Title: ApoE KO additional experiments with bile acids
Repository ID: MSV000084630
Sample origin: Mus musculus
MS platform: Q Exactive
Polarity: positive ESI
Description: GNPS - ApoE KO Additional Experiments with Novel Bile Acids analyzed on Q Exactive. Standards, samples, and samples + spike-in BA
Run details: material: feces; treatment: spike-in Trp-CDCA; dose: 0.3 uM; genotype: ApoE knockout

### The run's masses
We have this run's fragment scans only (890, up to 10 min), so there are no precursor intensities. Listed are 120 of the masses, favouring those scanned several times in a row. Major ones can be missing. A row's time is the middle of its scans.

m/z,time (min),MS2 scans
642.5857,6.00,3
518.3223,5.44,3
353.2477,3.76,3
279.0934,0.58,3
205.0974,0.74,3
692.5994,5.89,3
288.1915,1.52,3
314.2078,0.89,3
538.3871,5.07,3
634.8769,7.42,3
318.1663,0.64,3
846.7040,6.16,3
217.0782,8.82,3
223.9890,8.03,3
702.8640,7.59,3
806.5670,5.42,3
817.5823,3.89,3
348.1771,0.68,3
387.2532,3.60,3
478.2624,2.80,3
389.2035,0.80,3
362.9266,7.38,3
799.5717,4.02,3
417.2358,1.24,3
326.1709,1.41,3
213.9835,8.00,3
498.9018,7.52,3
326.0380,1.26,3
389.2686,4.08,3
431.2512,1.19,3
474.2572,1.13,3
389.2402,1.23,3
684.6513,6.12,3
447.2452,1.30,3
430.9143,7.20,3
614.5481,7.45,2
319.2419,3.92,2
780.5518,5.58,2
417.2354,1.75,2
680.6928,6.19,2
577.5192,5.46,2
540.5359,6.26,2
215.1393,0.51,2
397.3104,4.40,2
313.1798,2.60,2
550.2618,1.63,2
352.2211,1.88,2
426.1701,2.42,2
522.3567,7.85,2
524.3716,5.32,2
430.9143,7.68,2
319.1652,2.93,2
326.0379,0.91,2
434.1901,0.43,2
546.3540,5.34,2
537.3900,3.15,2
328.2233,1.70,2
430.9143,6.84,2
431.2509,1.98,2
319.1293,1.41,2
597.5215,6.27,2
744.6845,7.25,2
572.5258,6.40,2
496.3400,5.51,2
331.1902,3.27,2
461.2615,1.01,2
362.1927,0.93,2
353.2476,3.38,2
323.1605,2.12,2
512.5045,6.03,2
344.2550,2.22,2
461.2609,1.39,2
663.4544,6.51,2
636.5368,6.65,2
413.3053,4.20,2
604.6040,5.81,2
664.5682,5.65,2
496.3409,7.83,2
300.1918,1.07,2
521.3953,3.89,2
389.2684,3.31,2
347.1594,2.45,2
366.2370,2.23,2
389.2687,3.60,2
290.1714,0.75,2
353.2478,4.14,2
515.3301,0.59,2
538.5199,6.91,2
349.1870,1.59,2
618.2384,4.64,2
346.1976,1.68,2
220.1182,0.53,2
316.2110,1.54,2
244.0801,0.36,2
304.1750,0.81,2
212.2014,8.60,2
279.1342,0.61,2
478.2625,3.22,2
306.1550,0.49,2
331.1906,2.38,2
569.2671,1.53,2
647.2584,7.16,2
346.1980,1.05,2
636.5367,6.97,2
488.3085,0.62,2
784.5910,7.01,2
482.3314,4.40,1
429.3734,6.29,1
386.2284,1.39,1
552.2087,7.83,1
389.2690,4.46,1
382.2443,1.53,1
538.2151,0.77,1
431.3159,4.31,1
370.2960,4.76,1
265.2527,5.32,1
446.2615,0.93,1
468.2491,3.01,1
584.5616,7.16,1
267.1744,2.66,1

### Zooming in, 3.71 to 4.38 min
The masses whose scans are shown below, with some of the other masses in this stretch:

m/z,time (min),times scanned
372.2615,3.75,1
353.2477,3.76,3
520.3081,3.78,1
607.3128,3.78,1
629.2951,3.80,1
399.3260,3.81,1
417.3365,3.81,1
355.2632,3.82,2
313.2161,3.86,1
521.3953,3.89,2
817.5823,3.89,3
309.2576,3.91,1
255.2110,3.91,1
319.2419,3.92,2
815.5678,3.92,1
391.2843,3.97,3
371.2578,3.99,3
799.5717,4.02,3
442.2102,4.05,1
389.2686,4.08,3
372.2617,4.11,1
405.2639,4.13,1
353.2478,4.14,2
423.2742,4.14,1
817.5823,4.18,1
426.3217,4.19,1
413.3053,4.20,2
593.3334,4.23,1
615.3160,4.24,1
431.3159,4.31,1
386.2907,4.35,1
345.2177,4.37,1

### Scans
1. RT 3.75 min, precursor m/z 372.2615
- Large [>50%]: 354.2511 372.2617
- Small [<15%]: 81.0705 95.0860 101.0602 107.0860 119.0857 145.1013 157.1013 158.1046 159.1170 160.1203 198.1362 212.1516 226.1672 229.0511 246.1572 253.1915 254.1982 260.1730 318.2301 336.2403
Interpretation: Ion formula C24H35O3+; adduct and structure open. The selected precursor is its M+1 isotope peak.

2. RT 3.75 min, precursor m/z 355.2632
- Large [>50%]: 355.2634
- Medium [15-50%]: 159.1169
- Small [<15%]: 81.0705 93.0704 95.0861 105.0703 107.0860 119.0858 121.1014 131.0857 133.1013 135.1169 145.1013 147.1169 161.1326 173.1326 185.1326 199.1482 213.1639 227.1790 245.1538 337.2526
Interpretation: Assigned product ions: 213.1639 C16H21+, 159.1169 C12H15+, 147.1169 C11H15+, 145.1013 C11H13+. Ion formula C24H35O2+; adduct and structure open. Confidence 1.00. Class: Steroids and steroid derivatives. May be an in-source fragment.

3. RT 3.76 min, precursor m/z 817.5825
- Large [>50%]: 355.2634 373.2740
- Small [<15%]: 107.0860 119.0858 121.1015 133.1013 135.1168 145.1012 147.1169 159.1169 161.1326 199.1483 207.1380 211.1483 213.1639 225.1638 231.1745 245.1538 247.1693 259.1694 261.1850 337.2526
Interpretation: Peaks explained: 373.2740 C24H37O3+, 355.2634 C24H35O2+, 261.1850 C17H25O2+. Ion formula C48H81O10+; adduct and structure open. Confidence 1.00.

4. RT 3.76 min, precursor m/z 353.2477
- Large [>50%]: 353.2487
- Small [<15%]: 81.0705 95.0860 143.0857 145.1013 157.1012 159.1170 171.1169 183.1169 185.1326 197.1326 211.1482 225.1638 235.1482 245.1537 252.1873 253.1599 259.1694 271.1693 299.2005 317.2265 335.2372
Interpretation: Assigned ions: 335.2372 C24H31O+, 211.1482 C16H19+, 157.1012 C12H13+. Ion formula C24H33O2+; adduct and structure open. Confidence 1.00. Class: Steroids and steroid derivatives.

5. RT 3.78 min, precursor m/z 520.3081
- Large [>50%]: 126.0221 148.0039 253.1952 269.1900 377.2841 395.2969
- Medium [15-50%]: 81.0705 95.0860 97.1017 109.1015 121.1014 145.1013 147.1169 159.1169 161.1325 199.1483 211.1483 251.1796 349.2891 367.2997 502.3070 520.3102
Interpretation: Small ions: 161.1325 C12H17+, 159.1169 C12H15+, 109.1015 C8H13+, 95.0860 C7H11+, 81.0705 C6H9+.

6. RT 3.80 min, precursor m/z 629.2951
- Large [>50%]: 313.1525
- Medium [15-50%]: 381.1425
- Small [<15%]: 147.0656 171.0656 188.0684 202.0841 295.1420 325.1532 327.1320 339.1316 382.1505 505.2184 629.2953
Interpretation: C33H42N4NaO7+; most likely C33H42N4O7 as [M+Na]+. No structure assigned. Confidence 0.83.

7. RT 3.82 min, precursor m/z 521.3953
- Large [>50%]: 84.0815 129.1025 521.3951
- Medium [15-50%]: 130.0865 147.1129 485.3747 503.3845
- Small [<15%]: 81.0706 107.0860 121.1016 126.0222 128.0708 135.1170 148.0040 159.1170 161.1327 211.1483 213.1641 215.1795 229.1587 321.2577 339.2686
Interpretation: Peaks explained: 129.1025 C6H13N2O+, 84.0815 C5H10N+. C30H53N2O5+; most likely C30H52N2O5 as [M+H]+. No structure assigned. Confidence 0.97. Class: Steroids and steroid derivatives.

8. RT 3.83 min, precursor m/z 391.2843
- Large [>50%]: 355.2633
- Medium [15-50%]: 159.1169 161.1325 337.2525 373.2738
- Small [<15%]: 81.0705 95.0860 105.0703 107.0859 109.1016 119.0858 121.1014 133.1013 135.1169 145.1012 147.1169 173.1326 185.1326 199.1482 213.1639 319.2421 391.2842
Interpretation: C24H39O4+; most likely C24H38O4 as [M+H]+. No structure assigned. Confidence 0.81.
Possible structures for C24H38O4 [M+H]+ (probability): 0.09 CC(CCC(=O)O)C1CCC2C3CC(=O)C4CC(O)CCC4(C)C3CCC12C | 0.05 3beta,7beta-Dihydroxychol-5-en-24-oic Acid, CC(CCC(=O)O)C1CCC2C3C(O)C=C4CC(O)CCC4(C)C3CCC12C | 0.86 something else

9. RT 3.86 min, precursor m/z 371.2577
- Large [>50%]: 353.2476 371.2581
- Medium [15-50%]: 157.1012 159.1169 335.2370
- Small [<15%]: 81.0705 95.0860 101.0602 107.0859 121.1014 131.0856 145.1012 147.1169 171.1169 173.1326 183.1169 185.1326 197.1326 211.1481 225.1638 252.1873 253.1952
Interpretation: Assigned ions: 353.2476 C24H33O2+, 335.2370 C24H31O+, 159.1169 C12H15+. Ion formula C24H35O3+; adduct and structure open. Confidence 1.00.

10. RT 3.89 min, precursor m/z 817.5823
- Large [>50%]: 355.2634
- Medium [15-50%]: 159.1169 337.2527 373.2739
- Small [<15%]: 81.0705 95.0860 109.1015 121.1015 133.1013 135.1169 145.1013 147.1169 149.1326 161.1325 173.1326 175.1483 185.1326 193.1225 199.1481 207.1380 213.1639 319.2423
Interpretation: Assigned product ions: 373.2739 C24H37O3+, 355.2634 C24H35O2+. Ion formula C48H81O10+; adduct and structure open. Confidence 1.00. Class: Steroids and steroid derivatives.

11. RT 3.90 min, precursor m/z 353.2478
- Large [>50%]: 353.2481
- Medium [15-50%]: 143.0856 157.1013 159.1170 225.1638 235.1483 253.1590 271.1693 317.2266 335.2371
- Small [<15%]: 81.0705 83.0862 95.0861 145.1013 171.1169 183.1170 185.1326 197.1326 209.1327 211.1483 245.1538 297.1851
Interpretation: Ion formula C24H33O2+; adduct and structure open. May be an in-source fragment. Confidence 0.99.

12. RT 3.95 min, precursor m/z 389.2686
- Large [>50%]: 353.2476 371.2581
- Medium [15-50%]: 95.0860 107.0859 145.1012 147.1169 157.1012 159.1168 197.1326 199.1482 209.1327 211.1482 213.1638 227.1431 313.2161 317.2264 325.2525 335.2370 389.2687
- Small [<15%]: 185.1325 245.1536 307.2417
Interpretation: Ion formula C24H37O4+; adduct and structure open. Confidence 1.00. Class: Steroids and steroid derivatives.

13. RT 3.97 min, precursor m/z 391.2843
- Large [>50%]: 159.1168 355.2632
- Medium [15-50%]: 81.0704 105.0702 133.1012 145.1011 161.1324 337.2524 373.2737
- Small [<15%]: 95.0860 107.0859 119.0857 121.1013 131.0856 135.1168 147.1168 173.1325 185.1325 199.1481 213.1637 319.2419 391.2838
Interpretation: C24H39O4+; most likely C24H38O4 as [M+H]+. No structure assigned. Confidence 0.81.
Possible structures for C24H38O4 [M+H]+ (probability): 0.09 CC(CCC(=O)O)C1CCC2C3CC(=O)C4CC(O)CCC4(C)C3CCC12C | 0.05 3beta,7beta-Dihydroxychol-5-en-24-oic Acid, CC(CCC(=O)O)C1CCC2C3C(O)C=C4CC(O)CCC4(C)C3CCC12C | 0.86 something else

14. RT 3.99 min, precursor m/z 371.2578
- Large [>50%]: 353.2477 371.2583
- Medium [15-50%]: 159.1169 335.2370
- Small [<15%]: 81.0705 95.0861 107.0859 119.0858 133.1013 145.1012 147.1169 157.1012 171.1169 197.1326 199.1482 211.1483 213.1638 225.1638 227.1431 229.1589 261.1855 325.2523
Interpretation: Ion formula C24H35O3+; adduct and structure open. Confidence 1.00.

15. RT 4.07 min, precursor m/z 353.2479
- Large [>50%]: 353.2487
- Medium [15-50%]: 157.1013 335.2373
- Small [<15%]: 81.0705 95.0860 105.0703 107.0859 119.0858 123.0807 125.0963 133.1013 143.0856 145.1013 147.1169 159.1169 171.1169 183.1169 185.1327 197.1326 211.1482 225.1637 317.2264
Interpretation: Ion formula C24H33O2+; adduct and structure open. May be an in-source fragment. Confidence 0.99.

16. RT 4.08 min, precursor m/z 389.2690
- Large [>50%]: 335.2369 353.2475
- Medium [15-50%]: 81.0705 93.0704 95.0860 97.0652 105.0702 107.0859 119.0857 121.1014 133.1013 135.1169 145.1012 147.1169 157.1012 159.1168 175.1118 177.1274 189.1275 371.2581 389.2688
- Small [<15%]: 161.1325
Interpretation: Fragment formulas: 371.2581 C24H35O3+, 353.2475 C24H33O2+, 335.2369 C24H31O+. Ion formula C24H37O4+; adduct and structure open. Confidence 1.00. Class: Steroids and steroid derivatives.

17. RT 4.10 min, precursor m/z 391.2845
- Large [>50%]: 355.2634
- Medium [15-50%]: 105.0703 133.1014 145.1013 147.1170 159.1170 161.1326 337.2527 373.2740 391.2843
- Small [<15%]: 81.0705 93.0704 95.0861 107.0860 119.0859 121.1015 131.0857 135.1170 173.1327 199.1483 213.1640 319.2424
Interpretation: Ion formula C24H39O4+; adduct and structure open. Confidence 1.00.

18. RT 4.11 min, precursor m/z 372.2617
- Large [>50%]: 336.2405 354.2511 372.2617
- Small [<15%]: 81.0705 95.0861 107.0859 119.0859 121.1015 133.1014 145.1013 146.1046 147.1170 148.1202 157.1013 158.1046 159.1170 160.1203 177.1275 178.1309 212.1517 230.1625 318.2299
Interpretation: Ion formula C24H35O3+; adduct and structure open. The selected precursor is its M+1 isotope peak.

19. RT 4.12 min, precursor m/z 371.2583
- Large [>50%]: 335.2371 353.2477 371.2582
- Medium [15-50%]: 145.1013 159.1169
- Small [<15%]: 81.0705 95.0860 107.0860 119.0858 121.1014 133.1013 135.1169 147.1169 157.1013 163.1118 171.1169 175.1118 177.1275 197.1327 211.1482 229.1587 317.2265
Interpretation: Ion formula C24H35O3+; adduct and structure open. Confidence 1.00. Class: Steroids and steroid derivatives.

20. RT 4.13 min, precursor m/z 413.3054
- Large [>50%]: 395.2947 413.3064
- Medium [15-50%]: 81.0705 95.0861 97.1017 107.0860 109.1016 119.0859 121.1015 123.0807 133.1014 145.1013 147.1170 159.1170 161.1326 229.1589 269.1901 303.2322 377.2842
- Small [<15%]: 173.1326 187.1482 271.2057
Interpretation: Ion formula C27H41O3+; adduct and structure open. Confidence 1.00. Class: Steroids and steroid derivatives.

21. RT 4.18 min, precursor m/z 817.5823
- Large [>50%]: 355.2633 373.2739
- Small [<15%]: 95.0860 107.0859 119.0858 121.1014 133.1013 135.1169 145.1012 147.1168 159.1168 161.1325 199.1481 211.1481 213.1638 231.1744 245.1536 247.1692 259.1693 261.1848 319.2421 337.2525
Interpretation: Fragments: 373.2739 C24H37O3+, 355.2633 C24H35O2+, 261.1848 C17H25O2+, 247.1692 C16H23O2+, 159.1168 C12H15+, 147.1168 C11H15+. Ion formula C48H81O10+; adduct and structure open. Confidence 1.00.

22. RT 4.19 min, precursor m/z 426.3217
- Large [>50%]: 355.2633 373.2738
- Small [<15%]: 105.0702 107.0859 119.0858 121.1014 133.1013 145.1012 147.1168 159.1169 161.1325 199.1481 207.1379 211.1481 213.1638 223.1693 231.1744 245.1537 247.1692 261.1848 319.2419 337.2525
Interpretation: [M+NH4]+ of C24H40O5, probably Muricholic acid, CC(CCC(=O)O)C1CCC2C3C(O)C(O)C4CC(O)CCC4(C)C3CCC12C. Confidence 0.71.
Possible structures for C24H40O5 [M+NH4]+ (probability): 0.71 Muricholic acid, CC(CCC(=O)O)C1CCC2C3C(O)C(O)C4CC(O)CCC4(C)C3CCC12C | 0.05 CC(CCC(=O)O)C1CCC2C3C(O)CC4CC(O)CCC4(C)C3C(O)CC12C | 0.24 something else

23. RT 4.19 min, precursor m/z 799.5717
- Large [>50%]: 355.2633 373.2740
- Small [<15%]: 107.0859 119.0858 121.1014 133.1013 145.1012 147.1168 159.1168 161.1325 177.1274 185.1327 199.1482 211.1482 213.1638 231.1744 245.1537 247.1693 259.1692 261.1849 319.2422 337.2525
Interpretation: Ion formula C48H79O9+; adduct and structure open. This ion alone may not settle the call. Confidence 0.95.

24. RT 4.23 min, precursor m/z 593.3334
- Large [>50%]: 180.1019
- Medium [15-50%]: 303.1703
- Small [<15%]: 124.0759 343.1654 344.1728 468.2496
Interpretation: [M+H]+ of C33H44N4O6, probably Urobilinogen, CCC1=C(C)C(Cc2[nH]c(Cc3[nH]c(CC4NC(=O)C(C)=C4CC)c(C)c3CCC(=O)O)c(CCC(=O)O)c2C)NC1=O. Confidence 0.71.
Possible structures for C33H44N4O6 [M+H]+ (probability): 0.71 Urobilinogen, CCC1=C(C)C(Cc2[nH]c(Cc3[nH]c(CC4NC(=O)C(C)=C4CC)c(C)c3CCC(=O)O)c(CCC(=O)O)c2C)NC1=O | 0.06 CCC1=C(C)C(Cc2[nH]c(Cc3[nH]c(CC4NC(=O)C(CC)=C4C)c(C)c3CCC(=O)O)c(CCC(=O)O)c2C)NC1=O | 0.23 something else

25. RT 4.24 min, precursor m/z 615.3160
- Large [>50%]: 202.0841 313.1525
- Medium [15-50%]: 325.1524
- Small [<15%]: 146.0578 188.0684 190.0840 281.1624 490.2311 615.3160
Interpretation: Appears at about the same time as scan 24, and together they fit one molecule, C33H44N4O6, as [M+H]+ there and [M+Na]+ here. [M+Na]+ of C33H44N4O6, probably Urobilinogen, CCC1=C(C)C(Cc2[nH]c(Cc3[nH]c(CC4NC(=O)C(C)=C4CC)c(C)c3CCC(=O)O)c(CCC(=O)O)c2C)NC1=O. Confidence 0.74. Class: Tetrapyrroles and derivatives.
Possible structures for C33H44N4O6 [M+Na]+ (probability): 0.74 Urobilinogen, CCC1=C(C)C(Cc2[nH]c(Cc3[nH]c(CC4NC(=O)C(C)=C4CC)c(C)c3CCC(=O)O)c(CCC(=O)O)c2C)NC1=O | 0.08 CCC1=C(C)C(Cc2[nH]c(Cc3[nH]c(CC4NC(=O)C(CC)=C4C)c(C)c3CCC(=O)O)c(CCC(=O)O)c2C)NC1=O | 0.18 something else

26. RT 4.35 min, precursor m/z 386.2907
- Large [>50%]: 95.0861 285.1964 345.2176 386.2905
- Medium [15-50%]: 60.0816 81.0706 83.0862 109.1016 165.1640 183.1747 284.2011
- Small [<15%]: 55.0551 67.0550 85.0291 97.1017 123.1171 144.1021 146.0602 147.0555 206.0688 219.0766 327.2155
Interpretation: C21H40NO5+; most likely C21H39NO5 as [M+H]+. No structure assigned. This scan alone may not settle the call. Confidence 0.77.

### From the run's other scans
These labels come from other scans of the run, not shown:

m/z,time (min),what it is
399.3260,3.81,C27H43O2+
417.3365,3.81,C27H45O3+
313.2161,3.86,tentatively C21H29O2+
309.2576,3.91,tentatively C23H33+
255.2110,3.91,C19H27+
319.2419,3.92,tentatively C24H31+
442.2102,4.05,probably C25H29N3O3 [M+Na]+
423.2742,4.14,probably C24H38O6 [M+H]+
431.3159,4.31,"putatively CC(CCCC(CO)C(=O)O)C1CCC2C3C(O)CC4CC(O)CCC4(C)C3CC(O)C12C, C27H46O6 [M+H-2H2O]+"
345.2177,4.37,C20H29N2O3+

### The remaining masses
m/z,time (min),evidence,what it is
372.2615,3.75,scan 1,perhaps an isotope peak of C24H35O3+
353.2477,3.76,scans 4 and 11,C24H33O2+
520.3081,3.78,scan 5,unassigned
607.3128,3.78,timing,probably [M+H]+ of the molecule that gives 629.2951 (C33H42N4O7)
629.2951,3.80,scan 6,probably C33H42N4O7 [M+Na]+
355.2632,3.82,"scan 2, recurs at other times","C24H35O2+ (perhaps background, or a peak's tail)"
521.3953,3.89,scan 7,probably C30H52N2O5 [M+H]+
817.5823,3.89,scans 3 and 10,C48H81O10+
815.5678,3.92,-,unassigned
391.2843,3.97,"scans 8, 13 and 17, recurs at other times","probably C24H38O4 [M+H]+ (perhaps background, or a peak's tail)"
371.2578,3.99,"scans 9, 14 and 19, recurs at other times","C24H35O3+ (perhaps background, or a peak's tail)"
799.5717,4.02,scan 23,probably C48H79O9+
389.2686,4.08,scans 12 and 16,C24H37O4+
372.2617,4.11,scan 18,perhaps an isotope peak of C24H35O3+
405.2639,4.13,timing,probably [M+H-H2O]+ of the molecule that gives 423.2742 (C24H38O6)
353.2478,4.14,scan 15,C24H33O2+
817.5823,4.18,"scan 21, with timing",probably [2M+H]+ of the molecule that gives 426.3217 (likely Muricholic acid)
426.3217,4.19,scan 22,"likely Muricholic acid, C24H40O5 [M+NH4]+"
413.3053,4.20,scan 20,C27H41O3+
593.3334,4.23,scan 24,"likely Urobilinogen, C33H44N4O6 [M+H]+"
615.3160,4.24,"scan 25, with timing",probably [M+Na]+ of the molecule that gives 593.3334 (likely Urobilinogen)
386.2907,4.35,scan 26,probably C21H39NO5 [M+H]+

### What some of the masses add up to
- At 3.80 min, 2 masses probably come from one molecule, C33H42N4O7: 629.2951 [M+Na]+ and 607.3128 [M+H]+.
- At 4.14 min, 2 masses probably come from one molecule, C24H38O6: 423.2742 [M+H]+ and 405.2639 [M+H-H2O]+.
- At 4.19 min, 2 masses probably come from one molecule, likely Muricholic acid (C24H40O5): 426.3217 [M+NH4]+ and 817.5823 [2M+H]+.
- At 4.23 min, 2 masses probably come from one molecule, likely Urobilinogen (C33H44N4O6): 593.3334 [M+H]+ and 615.3160 [M+Na]+.